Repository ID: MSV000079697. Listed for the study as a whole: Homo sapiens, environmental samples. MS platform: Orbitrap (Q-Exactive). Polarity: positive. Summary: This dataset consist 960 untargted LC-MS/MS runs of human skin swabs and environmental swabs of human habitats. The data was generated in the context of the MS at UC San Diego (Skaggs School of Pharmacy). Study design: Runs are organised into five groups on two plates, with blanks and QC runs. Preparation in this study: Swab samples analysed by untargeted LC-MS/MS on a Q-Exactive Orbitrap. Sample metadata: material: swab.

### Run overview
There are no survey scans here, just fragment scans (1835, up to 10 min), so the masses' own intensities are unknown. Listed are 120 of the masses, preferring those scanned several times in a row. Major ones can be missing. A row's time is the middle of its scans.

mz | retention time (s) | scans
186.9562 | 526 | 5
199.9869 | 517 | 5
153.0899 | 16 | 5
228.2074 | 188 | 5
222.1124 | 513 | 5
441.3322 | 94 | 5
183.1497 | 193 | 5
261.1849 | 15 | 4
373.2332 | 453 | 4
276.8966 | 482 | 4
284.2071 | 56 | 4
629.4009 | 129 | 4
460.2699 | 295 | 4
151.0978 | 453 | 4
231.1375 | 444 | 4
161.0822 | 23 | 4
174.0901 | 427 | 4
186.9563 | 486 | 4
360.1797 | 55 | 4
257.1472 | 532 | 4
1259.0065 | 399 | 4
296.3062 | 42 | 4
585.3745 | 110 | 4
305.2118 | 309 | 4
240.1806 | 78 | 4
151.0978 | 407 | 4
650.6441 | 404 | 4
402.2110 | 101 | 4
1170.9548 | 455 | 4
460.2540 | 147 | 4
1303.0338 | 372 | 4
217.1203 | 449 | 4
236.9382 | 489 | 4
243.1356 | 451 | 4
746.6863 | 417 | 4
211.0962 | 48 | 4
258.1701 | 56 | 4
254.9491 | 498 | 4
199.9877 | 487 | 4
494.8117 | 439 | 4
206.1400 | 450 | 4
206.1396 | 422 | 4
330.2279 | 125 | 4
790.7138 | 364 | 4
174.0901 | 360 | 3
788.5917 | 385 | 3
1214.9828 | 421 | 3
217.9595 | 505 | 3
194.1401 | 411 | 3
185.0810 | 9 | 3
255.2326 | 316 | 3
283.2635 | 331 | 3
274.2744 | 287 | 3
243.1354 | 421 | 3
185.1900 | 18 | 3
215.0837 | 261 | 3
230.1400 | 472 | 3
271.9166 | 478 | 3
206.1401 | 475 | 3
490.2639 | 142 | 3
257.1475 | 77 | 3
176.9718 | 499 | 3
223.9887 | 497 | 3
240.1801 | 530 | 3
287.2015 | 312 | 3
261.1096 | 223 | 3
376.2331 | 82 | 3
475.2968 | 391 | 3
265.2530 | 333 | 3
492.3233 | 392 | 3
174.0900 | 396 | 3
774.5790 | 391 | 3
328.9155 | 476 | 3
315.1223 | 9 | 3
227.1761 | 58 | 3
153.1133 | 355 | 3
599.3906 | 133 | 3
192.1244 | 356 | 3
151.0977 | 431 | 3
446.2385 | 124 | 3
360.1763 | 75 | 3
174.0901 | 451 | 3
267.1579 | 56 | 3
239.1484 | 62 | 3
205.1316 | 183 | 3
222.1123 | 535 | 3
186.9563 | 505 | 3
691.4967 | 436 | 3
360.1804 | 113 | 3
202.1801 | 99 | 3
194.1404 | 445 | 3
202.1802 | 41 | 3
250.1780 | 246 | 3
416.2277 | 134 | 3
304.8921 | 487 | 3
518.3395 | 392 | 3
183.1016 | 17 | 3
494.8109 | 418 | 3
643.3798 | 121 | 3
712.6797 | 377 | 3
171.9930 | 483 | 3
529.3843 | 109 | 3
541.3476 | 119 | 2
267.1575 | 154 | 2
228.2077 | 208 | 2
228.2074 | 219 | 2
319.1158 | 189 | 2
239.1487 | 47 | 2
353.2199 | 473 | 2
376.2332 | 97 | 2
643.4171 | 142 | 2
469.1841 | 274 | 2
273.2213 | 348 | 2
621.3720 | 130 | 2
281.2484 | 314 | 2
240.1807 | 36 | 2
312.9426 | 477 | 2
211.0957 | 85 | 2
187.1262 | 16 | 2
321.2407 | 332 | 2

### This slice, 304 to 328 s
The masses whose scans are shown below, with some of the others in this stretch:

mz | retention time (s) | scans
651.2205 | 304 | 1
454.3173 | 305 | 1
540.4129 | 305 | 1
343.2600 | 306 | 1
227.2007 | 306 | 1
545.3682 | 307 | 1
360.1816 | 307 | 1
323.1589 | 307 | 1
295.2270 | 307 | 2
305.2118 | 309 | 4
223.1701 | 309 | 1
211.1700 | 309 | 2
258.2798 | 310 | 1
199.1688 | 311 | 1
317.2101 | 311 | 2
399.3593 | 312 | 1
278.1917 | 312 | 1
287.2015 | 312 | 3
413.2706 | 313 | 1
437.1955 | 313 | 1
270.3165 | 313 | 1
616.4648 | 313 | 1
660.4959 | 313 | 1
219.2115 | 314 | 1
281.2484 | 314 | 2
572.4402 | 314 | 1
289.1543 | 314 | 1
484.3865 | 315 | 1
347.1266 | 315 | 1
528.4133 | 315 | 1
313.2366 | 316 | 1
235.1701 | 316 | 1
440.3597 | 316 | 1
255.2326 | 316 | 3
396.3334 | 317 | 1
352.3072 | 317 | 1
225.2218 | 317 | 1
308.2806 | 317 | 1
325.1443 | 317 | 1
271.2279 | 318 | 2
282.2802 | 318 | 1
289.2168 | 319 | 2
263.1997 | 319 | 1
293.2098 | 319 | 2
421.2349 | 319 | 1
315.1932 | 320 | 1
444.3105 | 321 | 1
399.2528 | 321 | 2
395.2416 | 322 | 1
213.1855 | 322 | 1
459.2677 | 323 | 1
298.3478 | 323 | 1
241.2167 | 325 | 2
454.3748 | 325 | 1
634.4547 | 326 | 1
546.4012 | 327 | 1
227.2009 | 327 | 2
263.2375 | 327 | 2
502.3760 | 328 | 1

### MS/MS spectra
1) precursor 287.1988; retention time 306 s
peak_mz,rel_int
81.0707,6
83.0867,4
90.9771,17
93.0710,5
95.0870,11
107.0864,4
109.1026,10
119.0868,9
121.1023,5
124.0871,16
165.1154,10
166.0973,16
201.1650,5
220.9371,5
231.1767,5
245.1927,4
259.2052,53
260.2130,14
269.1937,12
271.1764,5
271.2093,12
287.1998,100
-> Ion formula probably C19H27O2+. This scan alone may not settle the call.

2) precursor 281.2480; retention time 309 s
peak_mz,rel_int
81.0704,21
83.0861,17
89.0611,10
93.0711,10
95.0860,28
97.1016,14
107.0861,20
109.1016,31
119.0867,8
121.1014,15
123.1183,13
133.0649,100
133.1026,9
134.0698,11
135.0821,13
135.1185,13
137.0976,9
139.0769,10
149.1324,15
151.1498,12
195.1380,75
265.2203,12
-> The ion is C18H33O2+.
Assigned peaks:
195.1380 C12H19O2+ (C6H14 lost)
149.1324 C11H17+
139.0769 C8H11O2+
137.0976 C9H13O+
133.1026 C10H13+
123.1183 C9H15+
121.1014 C9H13+
119.0867 C9H11+
109.1016 C8H13+
107.0861 C8H11+
97.1016 C7H13+
95.0860 C7H11+
93.0711 C7H9+
83.0861 C6H11+
81.0704 C6H9+

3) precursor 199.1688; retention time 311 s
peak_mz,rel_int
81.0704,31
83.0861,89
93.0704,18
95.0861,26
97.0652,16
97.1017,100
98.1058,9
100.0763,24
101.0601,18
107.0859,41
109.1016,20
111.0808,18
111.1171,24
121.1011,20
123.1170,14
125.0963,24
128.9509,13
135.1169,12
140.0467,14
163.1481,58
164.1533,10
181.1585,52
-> The ion is C12H23O2+.
Assigned peaks:
181.1585 C12H21O+ (H2O lost)
163.1481 C12H19+ (2 H2O lost)
135.1169 C10H15+
125.0963 C8H13O+ (C4H10O lost)
123.1170 C9H15+ (C3H8O2 lost)
121.1011 C9H13+
111.1171 C8H15+ (C4H8O2 lost)
111.0808 C7H11O+ (C5H12O lost)
109.1016 C8H13+ (C4H10O2 lost)
107.0859 C8H11+
101.0601 C5H9O2+ (C7H14 lost)
97.1017 C7H13+
97.0652 C6H9O+
95.0861 C7H11+
93.0704 C7H9+
83.0861 C6H11+
81.0704 C6H9+

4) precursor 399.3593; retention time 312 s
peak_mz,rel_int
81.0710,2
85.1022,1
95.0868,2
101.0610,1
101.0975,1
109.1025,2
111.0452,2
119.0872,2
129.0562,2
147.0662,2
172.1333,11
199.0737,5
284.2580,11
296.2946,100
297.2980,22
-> Likely pendecamaine, CCCCCCCCCCCCCCCC(=O)NCCC[N+](C)(C)CC(=O)[O-] or a close isomer (C23H46N2O3, [M+H]+). Likely class: Carboxylic acids and derivatives.
Assigned peaks:
296.2946 C19H38NO+
284.2580 C17H34NO2+
172.1333 C9H18NO2+

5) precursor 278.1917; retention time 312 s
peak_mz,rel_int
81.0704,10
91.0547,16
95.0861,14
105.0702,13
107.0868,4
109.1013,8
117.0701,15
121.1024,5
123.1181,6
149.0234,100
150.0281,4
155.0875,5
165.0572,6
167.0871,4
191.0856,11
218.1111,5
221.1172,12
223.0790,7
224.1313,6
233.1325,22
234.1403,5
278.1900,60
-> The ion is C20H24N+.

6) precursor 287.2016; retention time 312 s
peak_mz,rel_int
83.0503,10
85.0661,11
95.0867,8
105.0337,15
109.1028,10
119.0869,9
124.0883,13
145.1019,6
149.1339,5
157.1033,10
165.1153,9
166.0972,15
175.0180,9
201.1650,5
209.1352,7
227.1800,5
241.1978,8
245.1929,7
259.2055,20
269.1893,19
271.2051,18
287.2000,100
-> Ion formula probably C19H27O2+.
Assigned peaks:
287.2000 precursor
269.1893 C19H25O+ (H2O lost)
259.2055 C18H27O+ (CO lost)
227.1800 C17H23+ (C2H4O2 lost)
201.1650 C15H21+ (C4H6O2 lost)
149.1339 C11H17+
145.1019 C11H13+
119.0869 C9H11+
105.0337 C7H5O+
95.0867 C7H11+
85.0661 C5H9O+
83.0503 C5H7O+

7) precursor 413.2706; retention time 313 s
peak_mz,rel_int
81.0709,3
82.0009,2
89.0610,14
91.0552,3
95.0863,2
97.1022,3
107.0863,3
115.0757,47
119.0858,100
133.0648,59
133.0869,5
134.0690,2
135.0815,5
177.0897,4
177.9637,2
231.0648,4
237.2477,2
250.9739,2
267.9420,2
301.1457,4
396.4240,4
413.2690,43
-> Ion formula probably C26H37O4+. This scan alone may not settle the call.
Assigned peaks:
413.2690 precursor
231.0648 C13H11O4+
135.0815 C9H11O+
133.0648 C9H9O+
119.0858 C9H11+
115.0757 C6H11O2+

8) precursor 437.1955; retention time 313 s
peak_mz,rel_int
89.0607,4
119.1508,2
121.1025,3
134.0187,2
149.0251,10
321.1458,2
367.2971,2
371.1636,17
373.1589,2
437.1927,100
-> Ion formula probably C24H30NaO6+. This scan alone may not settle the call.
Assigned peaks:
437.1927 precursor
321.1458 C19H22NaO3+
121.1025 C9H13+

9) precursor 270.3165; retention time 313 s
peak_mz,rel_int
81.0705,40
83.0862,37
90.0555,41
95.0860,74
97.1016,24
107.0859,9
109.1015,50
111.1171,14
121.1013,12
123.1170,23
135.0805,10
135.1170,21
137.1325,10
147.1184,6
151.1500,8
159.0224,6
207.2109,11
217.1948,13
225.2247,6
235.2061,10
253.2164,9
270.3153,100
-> Ion formula probably C18H40N+. This scan alone may not settle the call.

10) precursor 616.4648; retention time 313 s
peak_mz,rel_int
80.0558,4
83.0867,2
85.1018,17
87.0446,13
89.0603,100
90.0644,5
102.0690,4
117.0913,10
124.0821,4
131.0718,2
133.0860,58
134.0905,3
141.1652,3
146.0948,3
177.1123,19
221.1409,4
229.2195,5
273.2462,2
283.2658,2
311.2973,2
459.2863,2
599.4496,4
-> [M+NH4]+ of C30H62O11; a weak lead is CCCCCCCCCCOCCOCCOCCOCCOCCOCCOCCOCCOCCOCCO or something close to it. Likely class: Organooxygen compounds.
Assigned peaks:
177.1123 C8H17O4+
133.0860 C6H13O3+
117.0913 C6H13O2+
89.0603 C4H9O2+
87.0446 C4H7O2+
85.1018 C6H13+

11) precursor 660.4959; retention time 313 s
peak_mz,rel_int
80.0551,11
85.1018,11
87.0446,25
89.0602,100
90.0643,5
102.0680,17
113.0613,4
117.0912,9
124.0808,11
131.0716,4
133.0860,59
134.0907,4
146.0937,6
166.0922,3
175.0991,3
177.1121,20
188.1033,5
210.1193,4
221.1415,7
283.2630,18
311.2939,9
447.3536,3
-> [M+NH4]+ of C32H66O12; a weak lead is CCCCCCCCCCOCCOCCOCCOCCOCCOCCOCCOCCOCCOCCOCCO or something close to it. Likely class: Organooxygen compounds.
Assigned peaks:
311.2939 C20H39O2+
283.2630 C18H35O2+
177.1121 C8H17O4+
133.0860 C6H13O3+
117.0912 C6H13O2+
89.0602 C4H9O2+
87.0446 C4H7O2+
85.1018 C6H13+

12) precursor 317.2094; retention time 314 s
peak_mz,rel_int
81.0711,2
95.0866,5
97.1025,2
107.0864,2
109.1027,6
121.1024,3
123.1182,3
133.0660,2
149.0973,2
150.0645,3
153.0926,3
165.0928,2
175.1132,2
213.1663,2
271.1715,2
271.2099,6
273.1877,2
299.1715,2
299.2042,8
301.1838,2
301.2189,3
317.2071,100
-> Low-mass fragments fit 153.0926 C9H13O2+, 149.0973 C10H13O+, 123.1182 C9H15+, 121.1024 C9H13+, 107.0864 C8H11+, 97.1025 C7H13+, 95.0866 C7H11+, 81.0711 C6H9+.

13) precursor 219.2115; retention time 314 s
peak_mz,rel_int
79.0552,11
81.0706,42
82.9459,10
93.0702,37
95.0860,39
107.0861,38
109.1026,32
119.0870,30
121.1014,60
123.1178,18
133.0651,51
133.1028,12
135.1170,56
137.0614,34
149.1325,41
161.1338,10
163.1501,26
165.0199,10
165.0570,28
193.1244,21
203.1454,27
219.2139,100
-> The ion is C16H27+.
Assigned peaks:
219.2139 precursor
161.1338 C12H17+ (C4H10 lost)
149.1325 C11H17+ (C5H10 lost)
135.1170 C10H15+ (C6H12 lost)
123.1178 C9H15+ (C7H12 lost)
121.1014 C9H13+ (C7H14 lost)
119.0870 C9H11+
109.1026 C8H13+
107.0861 C8H11+
95.0860 C7H11+
93.0702 C7H9+
81.0706 C6H9+
79.0552 C6H7+

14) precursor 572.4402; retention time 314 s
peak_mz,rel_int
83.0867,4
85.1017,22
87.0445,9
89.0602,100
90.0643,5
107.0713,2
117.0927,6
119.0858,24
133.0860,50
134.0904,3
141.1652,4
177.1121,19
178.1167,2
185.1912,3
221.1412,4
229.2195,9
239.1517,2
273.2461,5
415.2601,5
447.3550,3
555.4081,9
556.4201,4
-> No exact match. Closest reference: Polidocanol, CCCCCCCCCCCCOCCOCCOCCOCCOCCOCCOCCOCCOCCO ([M+NH4]+ 600.4681), shifted by -28.0313 (-C2H4). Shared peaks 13, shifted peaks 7. So [M+NH4]+ of C28H58O10. Treat the relationship as a lead only.
Assigned peaks:
555.4081 C28H59O10+ (NH3 lost)
185.1912 C12H25O+
177.1121 C8H17O4+
141.1652 C10H21+
133.0860 C6H13O3+
107.0713 C4H11O3+
89.0602 C4H9O2+
87.0445 C4H7O2+
85.1017 C6H13+
83.0867 C6H11+

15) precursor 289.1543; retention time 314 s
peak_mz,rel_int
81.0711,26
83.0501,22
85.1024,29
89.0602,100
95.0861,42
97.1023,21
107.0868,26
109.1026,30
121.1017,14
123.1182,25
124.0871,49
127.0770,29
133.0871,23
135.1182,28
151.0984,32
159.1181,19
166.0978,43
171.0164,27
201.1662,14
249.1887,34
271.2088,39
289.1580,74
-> Low-mass fragments fit 159.1181 C12H15+, 135.1182 C10H15+, 133.0871 C6H13O3+, 123.1182 C9H15+, 121.1017 C9H13+, 109.1026 C8H13+, 107.0868 C8H11+, 97.1023 C7H13+, 95.0861 C7H11+, 89.0602 C4H9O2+, 85.1024 C6H13+, 83.0501 C5H7O+, 81.0711 C6H9+.

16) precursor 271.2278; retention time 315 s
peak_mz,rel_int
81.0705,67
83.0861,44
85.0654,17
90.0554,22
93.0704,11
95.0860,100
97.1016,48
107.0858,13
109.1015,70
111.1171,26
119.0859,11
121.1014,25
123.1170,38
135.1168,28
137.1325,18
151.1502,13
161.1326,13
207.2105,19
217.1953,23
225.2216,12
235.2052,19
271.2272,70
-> Likely formula C16H30O3 ([M+H]+, ion C16H31O3+).
Assigned peaks:
271.2272 precursor
235.2052 C16H27O+ (2 H2O lost)
225.2216 C15H29O+ (CH2O2 lost)
217.1953 C16H25+ (3 H2O lost)
207.2105 C15H27+ (CH2O2 + H2O lost)
137.1325 C10H17+
135.1168 C10H15+
123.1170 C9H15+
121.1014 C9H13+
119.0859 C9H11+
111.1171 C8H15+
109.1015 C8H13+
107.0858 C8H11+
97.1016 C7H13+
95.0860 C7H11+
93.0704 C7H9+
85.0654 C5H9O+
83.0861 C6H11+
81.0705 C6H9+

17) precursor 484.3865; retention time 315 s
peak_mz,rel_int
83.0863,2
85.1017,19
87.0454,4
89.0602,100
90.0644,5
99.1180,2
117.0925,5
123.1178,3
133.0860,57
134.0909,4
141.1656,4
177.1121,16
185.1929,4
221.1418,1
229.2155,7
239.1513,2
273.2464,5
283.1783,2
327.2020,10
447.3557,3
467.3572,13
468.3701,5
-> Likely formula C24H50O8 ([M+NH4]+, ion C24H54NO8+). Likely class: Organooxygen compounds.
Candidates for C24H50O8 [M+NH4]+, with the chance of each:
0.50 CCCCCCCCCCOCCOCCOCCOCCOCCOCCOCCO
0.50 none of these
Assigned peaks:
467.3572 C24H51O8+ (NH3 lost)
327.2020 C14H31O8+
229.2155 C14H29O2+
177.1121 C8H17O4+
133.0860 C6H13O3+
117.0925 C6H13O2+
89.0602 C4H9O2+
85.1017 C6H13+

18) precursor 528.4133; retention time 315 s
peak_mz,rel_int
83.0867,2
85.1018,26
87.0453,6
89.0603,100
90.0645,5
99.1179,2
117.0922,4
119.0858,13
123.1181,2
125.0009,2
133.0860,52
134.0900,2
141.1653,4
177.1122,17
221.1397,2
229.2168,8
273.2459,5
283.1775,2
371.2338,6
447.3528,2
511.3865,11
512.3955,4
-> [M+NH4]+ of C26H54O9; a weak lead is CCCCCCCCCCOCCOCCOCCOCCOCCOCCOCCOCCO or something close to it. Likely class: Organooxygen compounds.
Candidates for C26H54O9 [M+NH4]+, with the chance of each:
0.47 CCCCCCCCCCOCCOCCOCCOCCOCCOCCOCCOCCO
0.08 CC(C)CCCCCCCOCCOCCOCCOCCOCCOCCOCCOCCO
0.04 CCCCCC(CCC)COCCOCCOCCOCCOCCOCCOCCOCCO
0.41 none of these
Assigned peaks:
511.3865 C26H55O9+ (NH3 lost)
229.2168 C14H29O2+
177.1122 C8H17O4+
141.1653 C10H21+
133.0860 C6H13O3+
119.0858 C9H11+
117.0922 C6H13O2+
89.0603 C4H9O2+
87.0453 C4H7O2+
85.1018 C6H13+

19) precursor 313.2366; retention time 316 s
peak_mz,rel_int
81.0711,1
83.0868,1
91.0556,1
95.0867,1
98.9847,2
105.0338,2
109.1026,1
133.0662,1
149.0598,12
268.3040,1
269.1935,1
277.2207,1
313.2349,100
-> Low-mass fragments fit 109.1026 C8H13+, 95.0867 C7H11+, 91.0556 C7H7+, 83.0868 C6H11+, 81.0711 C6H9+.

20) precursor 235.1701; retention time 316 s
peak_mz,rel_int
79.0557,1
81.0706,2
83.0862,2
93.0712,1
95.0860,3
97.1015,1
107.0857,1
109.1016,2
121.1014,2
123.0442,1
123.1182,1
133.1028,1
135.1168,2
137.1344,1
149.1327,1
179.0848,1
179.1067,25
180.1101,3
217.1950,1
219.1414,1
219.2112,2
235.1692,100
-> [M+H]+ of C15H22O2, probably 3,5-Ditert-butyl-4-hydroxybenzaldehyde, CC(C)(C)c1cc(C=O)cc(C(C)(C)C)c1O.
Candidates for C15H22O2 [M+H]+, with the chance of each:
0.85 3,5-Ditert-butyl-4-hydroxybenzaldehyde, CC(C)(C)c1cc(C=O)cc(C(C)(C)C)c1O
0.05 3,5-Di-tert-butylsalicylaldehyde, CC(C)(C)c1cc(C=O)c(O)c(C(C)(C)C)c1
0.10 none of these
Assigned peaks:
235.1692 precursor
179.1067 C11H15O2+ from *c1cc(C=O)cc(C(C)(C)C)c1O
149.1327 C11H17+ (C4H6O2 lost)
135.1168 C10H15+
123.0442 C7H7O2+
121.1014 C9H13+
109.1016 C8H13+
107.0857 C8H11+
97.1015 C7H13+
95.0860 C7H11+
93.0712 C7H9+
83.0862 C6H11+
81.0706 C6H9+

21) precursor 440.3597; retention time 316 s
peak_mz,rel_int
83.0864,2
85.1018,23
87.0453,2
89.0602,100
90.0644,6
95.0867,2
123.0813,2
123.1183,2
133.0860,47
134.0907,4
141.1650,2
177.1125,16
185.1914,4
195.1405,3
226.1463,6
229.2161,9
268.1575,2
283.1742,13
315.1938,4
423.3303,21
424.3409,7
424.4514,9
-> [M+NH4]+ of C22H46O7; a weak lead is CCCCCCCCCCOCCOCCOCCOCCOCCOCCO or something close to it. Likely class: Organooxygen compounds.
Candidates for C22H46O7 [M+NH4]+, with the chance of each:
0.40 CCCCCCCCCCOCCOCCOCCOCCOCCOCCO
0.06 CC(C)CCCCCCCOCCOCCOCCOCCOCCOCCO
0.54 none of these
Assigned peaks:
423.3303 C22H47O7+ (NH3 lost)
283.1742 C12H27O7+
229.2161 C14H29O2+
177.1125 C8H17O4+
133.0860 C6H13O3+
89.0602 C4H9O2+
85.1018 C6H13+

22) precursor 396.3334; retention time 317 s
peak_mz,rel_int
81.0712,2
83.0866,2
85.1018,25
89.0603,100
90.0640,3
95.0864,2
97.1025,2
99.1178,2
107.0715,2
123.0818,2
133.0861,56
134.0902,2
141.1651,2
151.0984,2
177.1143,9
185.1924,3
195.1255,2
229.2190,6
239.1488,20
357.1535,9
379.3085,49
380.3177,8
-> Likely formula C20H42O6 ([M+NH4]+, ion C20H46NO6+). Likely class: Organooxygen compounds.
Candidates for C20H42O6 [M+NH4]+, with the chance of each:
0.52 2-[2-[2-[2-(2-decoxyethoxy)ethoxy]ethoxy]ethoxy]ethanol, CCCCCCCCCCOCCOCCOCCOCCOCCO
0.06 CCCCC(C)CCCCOCCOCCOCCOCCOCCO
0.05 CCCCCCC(C)CCOCCOCCOCCOCCOCCO
0.04 CC(C)CCCCCCCOCCOCCOCCOCCOCCO
0.04 CCCCCC(C)CCCOCCOCCOCCOCCOCCO
0.29 none of these
Assigned peaks:
379.3085 C20H43O6+ (NH3 lost)
239.1488 C10H23O6+
133.0861 C6H13O3+
89.0603 C4H9O2+
85.1018 C6H13+

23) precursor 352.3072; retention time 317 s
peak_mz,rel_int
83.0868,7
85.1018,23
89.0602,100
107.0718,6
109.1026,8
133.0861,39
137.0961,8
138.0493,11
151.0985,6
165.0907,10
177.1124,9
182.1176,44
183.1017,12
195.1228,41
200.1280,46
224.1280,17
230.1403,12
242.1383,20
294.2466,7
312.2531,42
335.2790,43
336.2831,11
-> Likely formula C18H38O5 ([M+NH4]+, ion C18H42NO5+). Likely class: Organooxygen compounds.
Candidates for C18H38O5 [M+NH4]+, with the chance of each:
0.13 2-[2-[2-(2-decoxyethoxy)ethoxy]ethoxy]ethanol, CCCCCCCCCCOCCOCCOCCOCCO
0.87 none of these
Assigned peaks:
335.2790 C18H39O5+ (NH3 lost)
195.1228 C8H19O5+
137.0961 C9H13O+
109.1026 C8H13+
85.1018 C6H13+
83.0868 C6H11+

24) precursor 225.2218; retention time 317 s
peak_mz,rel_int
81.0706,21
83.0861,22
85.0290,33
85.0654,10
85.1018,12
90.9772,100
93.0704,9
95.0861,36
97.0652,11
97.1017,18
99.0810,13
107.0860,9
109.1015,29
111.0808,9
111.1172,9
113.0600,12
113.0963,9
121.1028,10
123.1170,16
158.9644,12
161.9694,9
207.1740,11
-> Likely formula C15H28O ([M+H]+, ion C15H29O+).
Candidates for C15H28O [M+H]+, with the chance of each:
0.09 Cyclopentadecanone, O=C1CCCCCCCCCCCCCC1
0.03 Pentadec-8-en-2-one, CCCCCCC=CCCCCCC(C)=O
0.88 none of these
Assigned peaks:
123.1170 C9H15+
113.0963 C7H13O+
111.1172 C8H15+
111.0808 C7H11O+
109.1015 C8H13+
107.0860 C8H11+
99.0810 C6H11O+
97.1017 C7H13+
97.0652 C6H9O+
95.0861 C7H11+
93.0704 C7H9+
85.1018 C6H13+
85.0654 C5H9O+
83.0861 C6H11+
81.0706 C6H9+

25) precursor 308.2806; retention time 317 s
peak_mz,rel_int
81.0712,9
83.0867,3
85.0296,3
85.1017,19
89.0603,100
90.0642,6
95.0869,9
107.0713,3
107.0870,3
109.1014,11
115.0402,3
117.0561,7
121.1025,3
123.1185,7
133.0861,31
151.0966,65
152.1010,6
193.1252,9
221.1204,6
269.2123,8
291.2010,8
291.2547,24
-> [M+NH4]+ of C16H34O4; a weak lead is 2-[2-(2-decoxyethoxy)ethoxy]ethanol, CCCCCCCCCCOCCOCCOCCO or something close to it. Likely class: Organooxygen compounds.
Assigned peaks:
291.2547 C16H35O4+ (NH3 lost)
151.0966 C6H15O4+
117.0561 C5H9O3+
109.1014 C8H13+
95.0869 C7H11+
85.1017 C6H13+
81.0712 C6H9+

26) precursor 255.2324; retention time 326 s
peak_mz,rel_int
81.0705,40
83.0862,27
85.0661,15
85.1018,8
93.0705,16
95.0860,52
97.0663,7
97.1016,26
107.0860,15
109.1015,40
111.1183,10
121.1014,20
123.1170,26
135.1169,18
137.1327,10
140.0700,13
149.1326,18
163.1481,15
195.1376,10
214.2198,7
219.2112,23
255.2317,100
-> The ion is C16H31O2+.
Assigned peaks:
255.2317 precursor
219.2112 C16H27+ (2 H2O lost)
137.1327 C10H17+
135.1169 C10H15+
123.1170 C9H15+
121.1014 C9H13+
111.1183 C8H15+
109.1015 C8H13+
107.0860 C8H11+
97.1016 C7H13+
95.0860 C7H11+
93.0705 C7H9+
85.1018 C6H13+
85.0661 C5H9O+
83.0862 C6H11+
81.0705 C6H9+

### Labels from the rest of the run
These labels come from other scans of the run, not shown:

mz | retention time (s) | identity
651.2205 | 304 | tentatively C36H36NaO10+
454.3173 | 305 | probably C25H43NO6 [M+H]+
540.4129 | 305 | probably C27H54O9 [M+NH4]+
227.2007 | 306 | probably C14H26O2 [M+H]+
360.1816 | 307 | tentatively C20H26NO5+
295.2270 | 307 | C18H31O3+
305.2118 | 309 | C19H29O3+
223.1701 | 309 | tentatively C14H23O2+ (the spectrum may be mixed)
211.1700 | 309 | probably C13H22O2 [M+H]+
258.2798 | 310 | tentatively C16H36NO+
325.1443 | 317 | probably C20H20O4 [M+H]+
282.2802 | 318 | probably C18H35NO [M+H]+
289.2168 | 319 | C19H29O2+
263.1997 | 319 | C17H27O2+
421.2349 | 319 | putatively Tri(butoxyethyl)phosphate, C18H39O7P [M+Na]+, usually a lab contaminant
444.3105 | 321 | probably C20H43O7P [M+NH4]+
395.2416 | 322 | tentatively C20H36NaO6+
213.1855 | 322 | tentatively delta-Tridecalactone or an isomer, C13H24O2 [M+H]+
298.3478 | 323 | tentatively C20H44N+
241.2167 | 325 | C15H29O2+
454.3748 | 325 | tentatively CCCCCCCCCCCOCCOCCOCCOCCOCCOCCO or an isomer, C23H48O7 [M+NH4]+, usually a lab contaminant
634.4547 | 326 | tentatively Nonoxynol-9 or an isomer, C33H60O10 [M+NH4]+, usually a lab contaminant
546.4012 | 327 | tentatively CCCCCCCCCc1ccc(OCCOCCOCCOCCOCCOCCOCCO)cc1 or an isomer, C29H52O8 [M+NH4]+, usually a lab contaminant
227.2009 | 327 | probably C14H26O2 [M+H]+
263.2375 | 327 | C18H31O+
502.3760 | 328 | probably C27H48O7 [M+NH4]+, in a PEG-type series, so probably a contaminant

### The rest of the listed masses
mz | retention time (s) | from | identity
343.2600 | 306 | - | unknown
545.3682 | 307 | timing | probably [M+Na]+ of the molecule that gives 540.4129 (C27H54O9)
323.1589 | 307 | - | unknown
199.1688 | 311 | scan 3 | C12H23O2+
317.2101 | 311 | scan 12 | unknown
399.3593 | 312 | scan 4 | likely pendecamaine or an isomer, C23H46N2O3 [M+H]+, usually a lab contaminant
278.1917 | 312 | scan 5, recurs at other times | probably C20H24N+ (perhaps background, or a peak's tail)
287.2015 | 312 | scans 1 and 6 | tentatively C19H27O2+
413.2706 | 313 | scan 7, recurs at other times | tentatively C26H37O4+ (perhaps background, or a peak's tail)
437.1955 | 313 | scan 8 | tentatively C24H30NaO6+
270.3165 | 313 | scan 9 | tentatively C18H40N+
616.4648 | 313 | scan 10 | tentatively CCCCCCCCCCOCCOCCOCCOCCOCCOCCOCCOCCOCCOCCO or an isomer, C30H62O11 [M+NH4]+, usually a lab contaminant
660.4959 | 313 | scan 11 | tentatively CCCCCCCCCCOCCOCCOCCOCCOCCOCCOCCOCCOCCOCCOCCO or an isomer, C32H66O12 [M+NH4]+, usually a lab contaminant
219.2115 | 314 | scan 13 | C16H27+
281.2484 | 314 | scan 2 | C18H33O2+
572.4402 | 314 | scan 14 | probably C28H58O10 [M+NH4]+, in a PEG-type series, so probably a contaminant
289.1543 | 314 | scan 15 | unknown
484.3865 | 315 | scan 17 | probably C24H50O8 [M+NH4]+, in a PEG-type series, so probably a contaminant
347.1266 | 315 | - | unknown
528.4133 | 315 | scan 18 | tentatively CCCCCCCCCCOCCOCCOCCOCCOCCOCCOCCOCCO or an isomer, C26H54O9 [M+NH4]+, usually a lab contaminant
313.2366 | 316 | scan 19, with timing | probably [M+Na]+ of the molecule that gives 308.2806 (tentatively 2-[2-(2-decoxyethoxy)ethoxy]ethanol or an isomer), usually a lab contaminant
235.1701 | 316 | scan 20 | likely 3,5-Ditert-butyl-4-hydroxybenzaldehyde, C15H22O2 [M+H]+, usually a lab contaminant
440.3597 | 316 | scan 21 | tentatively CCCCCCCCCCOCCOCCOCCOCCOCCOCCO or an isomer, C22H46O7 [M+NH4]+, usually a lab contaminant
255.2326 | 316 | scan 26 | C16H31O2+
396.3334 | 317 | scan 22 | probably C20H42O6 [M+NH4]+, in a PEG-type series, so probably a contaminant
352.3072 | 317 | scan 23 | probably C18H38O5 [M+NH4]+, in a PEG-type series, so probably a contaminant
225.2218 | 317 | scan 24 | probably C15H28O [M+H]+
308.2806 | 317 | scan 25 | tentatively 2-[2-(2-decoxyethoxy)ethoxy]ethanol or an isomer, C16H34O4 [M+NH4]+, usually a lab contaminant
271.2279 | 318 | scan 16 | probably C16H30O3 [M+H]+
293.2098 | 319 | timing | probably [M+Na]+ of the molecule that gives 271.2279 (C16H30O3)
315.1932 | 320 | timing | probably [M+2Na-H]+ of the molecule that gives 271.2279 (C16H30O3)
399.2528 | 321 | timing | probably [M+H]+ of the molecule that gives 421.2349 (putatively Tri(butoxyethyl)phosphate), usually a lab contaminant
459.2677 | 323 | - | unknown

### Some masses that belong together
- At 305 s, 2 masses probably come from one molecule, C27H54O9: 540.4129 [M+NH4]+ and 545.3682 [M+Na]+.
- At 317 s, 2 masses probably come from one molecule, tentatively 2-[2-(2-decoxyethoxy)ethoxy]ethanol or an isomer (C16H34O4), usually a lab contaminant: 308.2806 [M+NH4]+ and 313.2366 [M+Na]+.
- At 318 s, 3 masses probably come from one molecule, C16H30O3: 271.2279 [M+H]+, 293.2098 [M+Na]+ and 315.1932 [M+2Na-H]+.
- At 319 s, 2 masses probably come from one molecule, putatively Tri(butoxyethyl)phosphate (C18H39O7P), usually a lab contaminant: 421.2349 [M+Na]+ and 399.2528 [M+H]+.